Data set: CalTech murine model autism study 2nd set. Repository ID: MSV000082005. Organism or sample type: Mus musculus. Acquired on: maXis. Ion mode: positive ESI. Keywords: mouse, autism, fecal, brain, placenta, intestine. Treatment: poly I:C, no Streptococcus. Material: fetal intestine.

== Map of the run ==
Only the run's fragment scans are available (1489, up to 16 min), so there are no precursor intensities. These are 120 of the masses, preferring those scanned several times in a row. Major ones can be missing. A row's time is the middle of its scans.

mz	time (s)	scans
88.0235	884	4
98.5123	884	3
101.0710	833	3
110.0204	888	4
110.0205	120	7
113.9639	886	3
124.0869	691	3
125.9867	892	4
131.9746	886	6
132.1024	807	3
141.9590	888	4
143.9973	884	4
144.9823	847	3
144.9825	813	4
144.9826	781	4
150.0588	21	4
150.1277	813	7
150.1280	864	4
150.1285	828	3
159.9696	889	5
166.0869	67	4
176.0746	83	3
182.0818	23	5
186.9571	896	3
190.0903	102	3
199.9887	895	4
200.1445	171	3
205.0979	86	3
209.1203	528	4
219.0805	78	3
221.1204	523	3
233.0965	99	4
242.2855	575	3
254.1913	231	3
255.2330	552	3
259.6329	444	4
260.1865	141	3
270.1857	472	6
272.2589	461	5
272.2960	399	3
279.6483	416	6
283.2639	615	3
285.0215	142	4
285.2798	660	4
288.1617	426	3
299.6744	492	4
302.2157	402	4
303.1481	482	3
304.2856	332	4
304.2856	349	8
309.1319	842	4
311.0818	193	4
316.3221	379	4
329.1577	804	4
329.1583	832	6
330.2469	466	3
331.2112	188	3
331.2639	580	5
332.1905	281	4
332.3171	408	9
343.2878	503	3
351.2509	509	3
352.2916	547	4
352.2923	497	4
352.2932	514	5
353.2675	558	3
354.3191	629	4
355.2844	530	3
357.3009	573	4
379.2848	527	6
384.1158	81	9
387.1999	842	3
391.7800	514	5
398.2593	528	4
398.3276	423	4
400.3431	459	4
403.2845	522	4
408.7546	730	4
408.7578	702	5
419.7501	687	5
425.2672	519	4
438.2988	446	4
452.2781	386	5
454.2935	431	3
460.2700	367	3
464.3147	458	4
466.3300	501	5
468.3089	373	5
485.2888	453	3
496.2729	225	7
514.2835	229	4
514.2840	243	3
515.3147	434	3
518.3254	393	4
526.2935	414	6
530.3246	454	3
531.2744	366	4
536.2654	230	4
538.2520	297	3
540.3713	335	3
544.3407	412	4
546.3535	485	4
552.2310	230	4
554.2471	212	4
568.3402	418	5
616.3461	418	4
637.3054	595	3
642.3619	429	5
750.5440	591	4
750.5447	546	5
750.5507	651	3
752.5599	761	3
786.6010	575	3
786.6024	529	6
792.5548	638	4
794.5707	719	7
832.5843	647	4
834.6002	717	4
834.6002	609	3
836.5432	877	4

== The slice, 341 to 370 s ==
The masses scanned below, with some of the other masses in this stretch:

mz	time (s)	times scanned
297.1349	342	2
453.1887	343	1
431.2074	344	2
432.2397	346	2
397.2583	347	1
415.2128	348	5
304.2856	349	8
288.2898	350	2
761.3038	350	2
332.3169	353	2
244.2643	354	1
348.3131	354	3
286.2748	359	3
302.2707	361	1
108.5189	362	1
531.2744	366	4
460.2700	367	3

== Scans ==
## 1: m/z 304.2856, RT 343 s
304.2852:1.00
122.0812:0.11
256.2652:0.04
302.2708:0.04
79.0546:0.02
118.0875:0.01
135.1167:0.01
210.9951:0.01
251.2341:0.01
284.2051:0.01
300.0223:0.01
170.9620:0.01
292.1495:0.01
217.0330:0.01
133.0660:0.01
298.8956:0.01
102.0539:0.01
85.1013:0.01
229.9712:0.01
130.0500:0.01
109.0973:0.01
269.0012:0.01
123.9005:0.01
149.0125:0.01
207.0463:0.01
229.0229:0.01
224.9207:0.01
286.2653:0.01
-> Tentative composition C17H38NO3+. (p = 0.54).
Peak formulas, by exact mass:
79.0546 = C6H7+
85.1013 = C6H13+
118.0875 = C5H12NO2+
122.0812 = C4H12NO3+
135.1167 = C10H15+
304.2852 = C17H38NO3+ precursor

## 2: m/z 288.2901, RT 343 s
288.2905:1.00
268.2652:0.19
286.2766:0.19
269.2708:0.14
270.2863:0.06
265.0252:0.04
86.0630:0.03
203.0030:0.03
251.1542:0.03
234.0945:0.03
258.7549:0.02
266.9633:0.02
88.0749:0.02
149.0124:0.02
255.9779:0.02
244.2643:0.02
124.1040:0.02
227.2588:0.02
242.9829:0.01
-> Composition C17H38NO2+; not identified further. This scan alone may not settle the call.

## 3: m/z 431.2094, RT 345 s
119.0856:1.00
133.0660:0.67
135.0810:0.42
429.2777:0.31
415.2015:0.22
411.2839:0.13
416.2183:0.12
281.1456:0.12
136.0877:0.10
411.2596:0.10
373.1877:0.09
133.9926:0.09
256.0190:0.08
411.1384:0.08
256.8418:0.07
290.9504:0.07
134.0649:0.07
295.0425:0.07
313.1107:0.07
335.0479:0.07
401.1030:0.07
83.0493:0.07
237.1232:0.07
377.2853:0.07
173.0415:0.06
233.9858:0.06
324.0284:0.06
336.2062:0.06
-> Low-mass fragments fit 135.0810 C9H11O+, 119.0856 C9H11+, 83.0493 C5H7O+.

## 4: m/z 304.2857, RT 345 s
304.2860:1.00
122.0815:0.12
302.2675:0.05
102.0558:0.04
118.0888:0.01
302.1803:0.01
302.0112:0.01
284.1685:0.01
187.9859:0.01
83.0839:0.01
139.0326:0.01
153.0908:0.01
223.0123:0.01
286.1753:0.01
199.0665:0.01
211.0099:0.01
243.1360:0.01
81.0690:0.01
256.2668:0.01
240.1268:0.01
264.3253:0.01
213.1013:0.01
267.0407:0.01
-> Composition C17H38NO3+; not identified further. This scan alone may not settle the call. (p = 0.90).
Peak formulas, by exact mass:
102.0558 = C4H8NO2+
122.0815 = C4H12NO3+
304.2860 = C17H38NO3+ precursor

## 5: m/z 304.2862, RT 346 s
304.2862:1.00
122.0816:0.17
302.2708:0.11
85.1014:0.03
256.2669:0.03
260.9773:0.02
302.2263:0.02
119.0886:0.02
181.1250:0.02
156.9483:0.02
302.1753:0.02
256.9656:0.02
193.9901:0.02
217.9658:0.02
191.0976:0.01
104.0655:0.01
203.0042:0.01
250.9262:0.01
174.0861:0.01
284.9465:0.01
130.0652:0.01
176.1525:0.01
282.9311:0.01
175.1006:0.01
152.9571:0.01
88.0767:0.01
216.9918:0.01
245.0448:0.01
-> Tentative composition C17H38NO3+. This scan alone may not settle the call.

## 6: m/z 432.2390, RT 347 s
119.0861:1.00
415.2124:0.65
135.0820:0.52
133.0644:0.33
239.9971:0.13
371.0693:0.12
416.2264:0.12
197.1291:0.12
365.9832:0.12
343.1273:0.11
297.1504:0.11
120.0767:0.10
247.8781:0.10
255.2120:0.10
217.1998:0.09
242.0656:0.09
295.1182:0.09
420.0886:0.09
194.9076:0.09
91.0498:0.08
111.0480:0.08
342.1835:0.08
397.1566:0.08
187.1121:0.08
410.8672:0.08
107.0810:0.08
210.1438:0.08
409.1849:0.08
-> Composition C24H34NO6+; not identified further. (p = 0.93).
Peak formulas, by exact mass:
119.0861 = C9H11+
133.0644 = C9H9O+
187.1121 = C13H15O+
242.0656 = C10H12NO6+
255.2120 = C19H27+
295.1182 = C15H19O6+
297.1504 = C19H21O3+
415.2124 = C24H31O6+ loss of NH3

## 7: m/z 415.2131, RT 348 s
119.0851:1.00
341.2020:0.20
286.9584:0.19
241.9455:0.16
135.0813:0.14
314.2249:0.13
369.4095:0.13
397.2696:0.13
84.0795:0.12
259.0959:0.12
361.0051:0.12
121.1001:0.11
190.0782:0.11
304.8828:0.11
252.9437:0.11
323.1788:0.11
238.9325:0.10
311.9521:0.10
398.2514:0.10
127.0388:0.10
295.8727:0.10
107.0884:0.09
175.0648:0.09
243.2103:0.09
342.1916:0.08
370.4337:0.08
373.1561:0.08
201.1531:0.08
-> Low-mass fragments fit 135.0813 C9H11O+, 119.0851 C9H11+.

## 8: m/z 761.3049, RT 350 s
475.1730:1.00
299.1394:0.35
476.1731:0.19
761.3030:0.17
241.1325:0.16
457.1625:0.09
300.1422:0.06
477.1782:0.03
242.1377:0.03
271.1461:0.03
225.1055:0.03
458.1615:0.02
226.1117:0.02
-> C39H45N4O12+; most likely C39H44N4O12 as [M+H]+. No structure assigned. (p = 0.88).
Peak formulas, by exact mass:
299.1394 = C17H19N2O3+
457.1625 = C23H25N2O8+
475.1730 = C23H27N2O9+
476.1731 = C27H26NO7+
761.3030 = C39H45N4O12+ precursor
Ranked candidates for C39H44N4O12 [M+H]+:
22% Bilirubin glucuronide, C=CC1=C(C)C(=Cc2[nH]c(Cc3[nH]c(C=C4NC(=O)C(C)=C4C=C)c(C)c3CCC(=O)O)c(CCC(=O)OC3OC(C(=O)O)C(O)C(O)C3O)c2C)NC1=O
13% mono(glucosyluronic acid)bilirubin, C=CC1=C(C)C(=Cc2[nH]c(Cc3[nH]c(C=C4NC(=O)C(C)=C4C=C)c(C)c3CCC(=O)OC3OC(C(=O)O)C(O)C(O)C3O)c(CCC(=O)O)c2C)NC1=O
12% C=CC1=C(C)C(=Cc2[nH]c(Cc3[nH]c(C=C4NC(=O)C(C)=C4C=C)c(C)c3CCC(=O)O)c(CCC(=O)OC3C(O)OC(C(=O)O)C(O)C3O)c2C)NC1=O
4% C=CC1=C(C)C(=Cc2[nH]c(Cc3[nH]c(C=C4NC(=O)C(C)=C4C=C)c(C)c3CCC(=O)OC3C(O)C(O)OC(C(=O)O)C3O)c(CCC(=O)O)c2C)NC1=O
3% C=CC1=C(C)C(=Cc2[nH]c(Cc3[nH]c(C=C4NC(=O)C(C)=C4C=C)c(C)c3CCC(=O)O)c(CCC(=O)OC3C(O)C(O)OC(C(=O)O)C3O)c2C)NC1=O
46% something else

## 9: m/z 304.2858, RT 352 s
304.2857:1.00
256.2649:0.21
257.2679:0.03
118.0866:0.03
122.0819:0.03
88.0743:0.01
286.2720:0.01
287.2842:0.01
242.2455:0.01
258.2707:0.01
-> Tentatively N,N-bis(2-hydroxyethyl)tridecan-1-amine oxide, CCCCCCCCCCCCC[N+]([O-])(CCO)CCO or a related isomer (C17H37NO3, [M+H]+). (p = 0.52).
Peak formulas, by exact mass:
118.0866 = C5H12NO2+
122.0819 = C4H12NO3+
256.2649 = C16H34NO+ loss of CH4O2
304.2857 = C17H38NO3+ precursor
Ranked candidates for C17H37NO3 [M+H]+:
40% N,N-bis(2-hydroxyethyl)tridecan-1-amine oxide, CCCCCCCCCCCCC[N+]([O-])(CCO)CCO
60% something else

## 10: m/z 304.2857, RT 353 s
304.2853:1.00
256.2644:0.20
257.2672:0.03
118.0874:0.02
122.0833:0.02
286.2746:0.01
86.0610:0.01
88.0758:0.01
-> Tentatively N,N-bis(2-hydroxyethyl)tridecan-1-amine oxide, CCCCCCCCCCCCC[N+]([O-])(CCO)CCO or a related isomer (C17H37NO3, [M+H]+). (p = 0.52).
Peak formulas, by exact mass:
118.0874 = C5H12NO2+
256.2644 = C16H34NO+ loss of CH4O2
286.2746 = C17H36NO2+ loss of H2O
304.2853 = C17H38NO3+ precursor
Ranked candidates for C17H37NO3 [M+H]+:
40% N,N-bis(2-hydroxyethyl)tridecan-1-amine oxide, CCCCCCCCCCCCC[N+]([O-])(CCO)CCO
60% something else

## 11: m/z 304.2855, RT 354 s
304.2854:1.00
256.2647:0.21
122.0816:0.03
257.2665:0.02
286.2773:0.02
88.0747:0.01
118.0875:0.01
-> Tentatively N,N-bis(2-hydroxyethyl)tridecan-1-amine oxide, CCCCCCCCCCCCC[N+]([O-])(CCO)CCO or a related isomer (C17H37NO3, [M+H]+). (p = 0.52). Likely class: Organonitrogen compounds.
Peak formulas, by exact mass:
122.0816 = C4H12NO3+
256.2647 = C16H34NO+ loss of CH4O2
304.2854 = C17H38NO3+ precursor
Ranked candidates for C17H37NO3 [M+H]+:
40% N,N-bis(2-hydroxyethyl)tridecan-1-amine oxide, CCCCCCCCCCCCC[N+]([O-])(CCO)CCO
60% something else

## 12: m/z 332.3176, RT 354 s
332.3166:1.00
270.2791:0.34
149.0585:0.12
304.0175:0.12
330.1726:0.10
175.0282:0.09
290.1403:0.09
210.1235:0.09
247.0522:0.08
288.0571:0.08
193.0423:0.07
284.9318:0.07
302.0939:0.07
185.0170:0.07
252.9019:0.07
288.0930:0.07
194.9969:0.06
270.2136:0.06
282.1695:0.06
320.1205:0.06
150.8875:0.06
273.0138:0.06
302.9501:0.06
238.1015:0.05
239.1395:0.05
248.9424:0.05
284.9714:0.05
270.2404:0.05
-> Tentative composition C19H42NO3+. This scan alone may not settle the call.

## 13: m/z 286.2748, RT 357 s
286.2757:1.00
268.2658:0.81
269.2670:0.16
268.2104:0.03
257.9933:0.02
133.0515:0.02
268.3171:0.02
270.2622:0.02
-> Composition C17H36NO2+; not identified further. This scan alone may not settle the call.

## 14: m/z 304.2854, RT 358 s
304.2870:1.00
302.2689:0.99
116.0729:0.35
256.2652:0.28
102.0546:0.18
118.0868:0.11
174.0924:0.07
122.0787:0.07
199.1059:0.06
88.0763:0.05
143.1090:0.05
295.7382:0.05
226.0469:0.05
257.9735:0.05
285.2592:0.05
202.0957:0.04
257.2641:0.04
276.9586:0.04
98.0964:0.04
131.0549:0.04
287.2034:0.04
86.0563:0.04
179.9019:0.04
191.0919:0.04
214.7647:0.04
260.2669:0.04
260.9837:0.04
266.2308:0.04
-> Tentative composition C17H38NO3+. This scan alone may not settle the call.

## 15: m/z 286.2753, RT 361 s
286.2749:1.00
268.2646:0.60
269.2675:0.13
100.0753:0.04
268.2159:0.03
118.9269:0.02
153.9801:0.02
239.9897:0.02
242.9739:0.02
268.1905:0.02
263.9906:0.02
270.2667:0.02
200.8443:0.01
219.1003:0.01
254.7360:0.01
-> C17H36NO2+; most likely C17H35NO2 as [M+H]+. No structure assigned. This scan alone may not settle the call. (p = 0.75).
Peak formulas, by exact mass:
100.0753 = C5H10NO+
268.2646 = C17H34NO+ loss of H2O
286.2749 = C17H36NO2+ precursor

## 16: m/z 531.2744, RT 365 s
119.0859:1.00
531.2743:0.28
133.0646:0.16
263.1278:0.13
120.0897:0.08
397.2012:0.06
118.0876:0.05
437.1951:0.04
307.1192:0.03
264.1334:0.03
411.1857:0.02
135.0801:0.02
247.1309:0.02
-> Candidate ion formulas, none certain: C25H43N2O8S+, score 0.19. Low-mass fragments fit 119.0859 C9H11+.

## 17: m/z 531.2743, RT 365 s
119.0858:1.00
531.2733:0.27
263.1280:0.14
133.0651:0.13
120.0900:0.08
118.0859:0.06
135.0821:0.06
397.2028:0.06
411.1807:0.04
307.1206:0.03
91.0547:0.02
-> Low-mass fragments fit 119.0858 C9H11+, 118.0859 C5H12NO2+.

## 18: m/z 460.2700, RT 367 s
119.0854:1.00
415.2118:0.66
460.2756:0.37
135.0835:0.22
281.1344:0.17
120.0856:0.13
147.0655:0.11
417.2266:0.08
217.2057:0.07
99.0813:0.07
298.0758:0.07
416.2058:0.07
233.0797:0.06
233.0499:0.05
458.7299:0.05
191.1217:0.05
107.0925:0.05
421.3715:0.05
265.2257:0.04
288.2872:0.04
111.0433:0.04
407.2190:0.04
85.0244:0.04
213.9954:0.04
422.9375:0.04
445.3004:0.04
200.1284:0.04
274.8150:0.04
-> Tentative composition C26H38NO6+. (p = 0.52).
Peak formulas, by exact mass:
99.0813 = C6H11O+
111.0433 = C6H7O2+
119.0854 = C9H11+
147.0655 = C6H11O4+
415.2118 = C24H31O6+ loss of C2H7N
417.2266 = C24H33O6+ loss of C2H5N
460.2756 = C26H38NO6+ precursor

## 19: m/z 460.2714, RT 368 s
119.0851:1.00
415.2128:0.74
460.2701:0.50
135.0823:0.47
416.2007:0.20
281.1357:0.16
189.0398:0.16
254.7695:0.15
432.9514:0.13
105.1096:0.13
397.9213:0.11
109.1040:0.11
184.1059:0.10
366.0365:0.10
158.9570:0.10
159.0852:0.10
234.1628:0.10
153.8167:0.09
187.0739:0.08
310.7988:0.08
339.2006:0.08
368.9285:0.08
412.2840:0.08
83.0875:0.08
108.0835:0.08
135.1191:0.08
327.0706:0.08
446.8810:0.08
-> Tentative composition C27H34N5O2+.

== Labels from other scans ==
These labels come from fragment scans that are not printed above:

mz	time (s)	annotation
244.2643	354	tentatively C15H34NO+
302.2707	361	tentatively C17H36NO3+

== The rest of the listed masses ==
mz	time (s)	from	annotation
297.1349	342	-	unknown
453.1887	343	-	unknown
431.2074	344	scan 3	unknown
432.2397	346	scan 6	C24H34NO6+
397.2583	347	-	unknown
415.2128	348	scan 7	unknown
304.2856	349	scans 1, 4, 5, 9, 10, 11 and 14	tentatively N,N-bis(2-hydroxyethyl)tridecan-1-amine oxide or an isomer, C17H37NO3 [M+H]+, usually a lab contaminant
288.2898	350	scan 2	probably C17H38NO2+
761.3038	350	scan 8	probably C39H44N4O12 [M+H]+
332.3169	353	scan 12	tentatively C19H42NO3+
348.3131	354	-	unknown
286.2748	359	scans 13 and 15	probably C17H35NO2 [M+H]+
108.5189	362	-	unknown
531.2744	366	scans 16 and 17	unknown
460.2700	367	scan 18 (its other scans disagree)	tentatively C26H38NO6+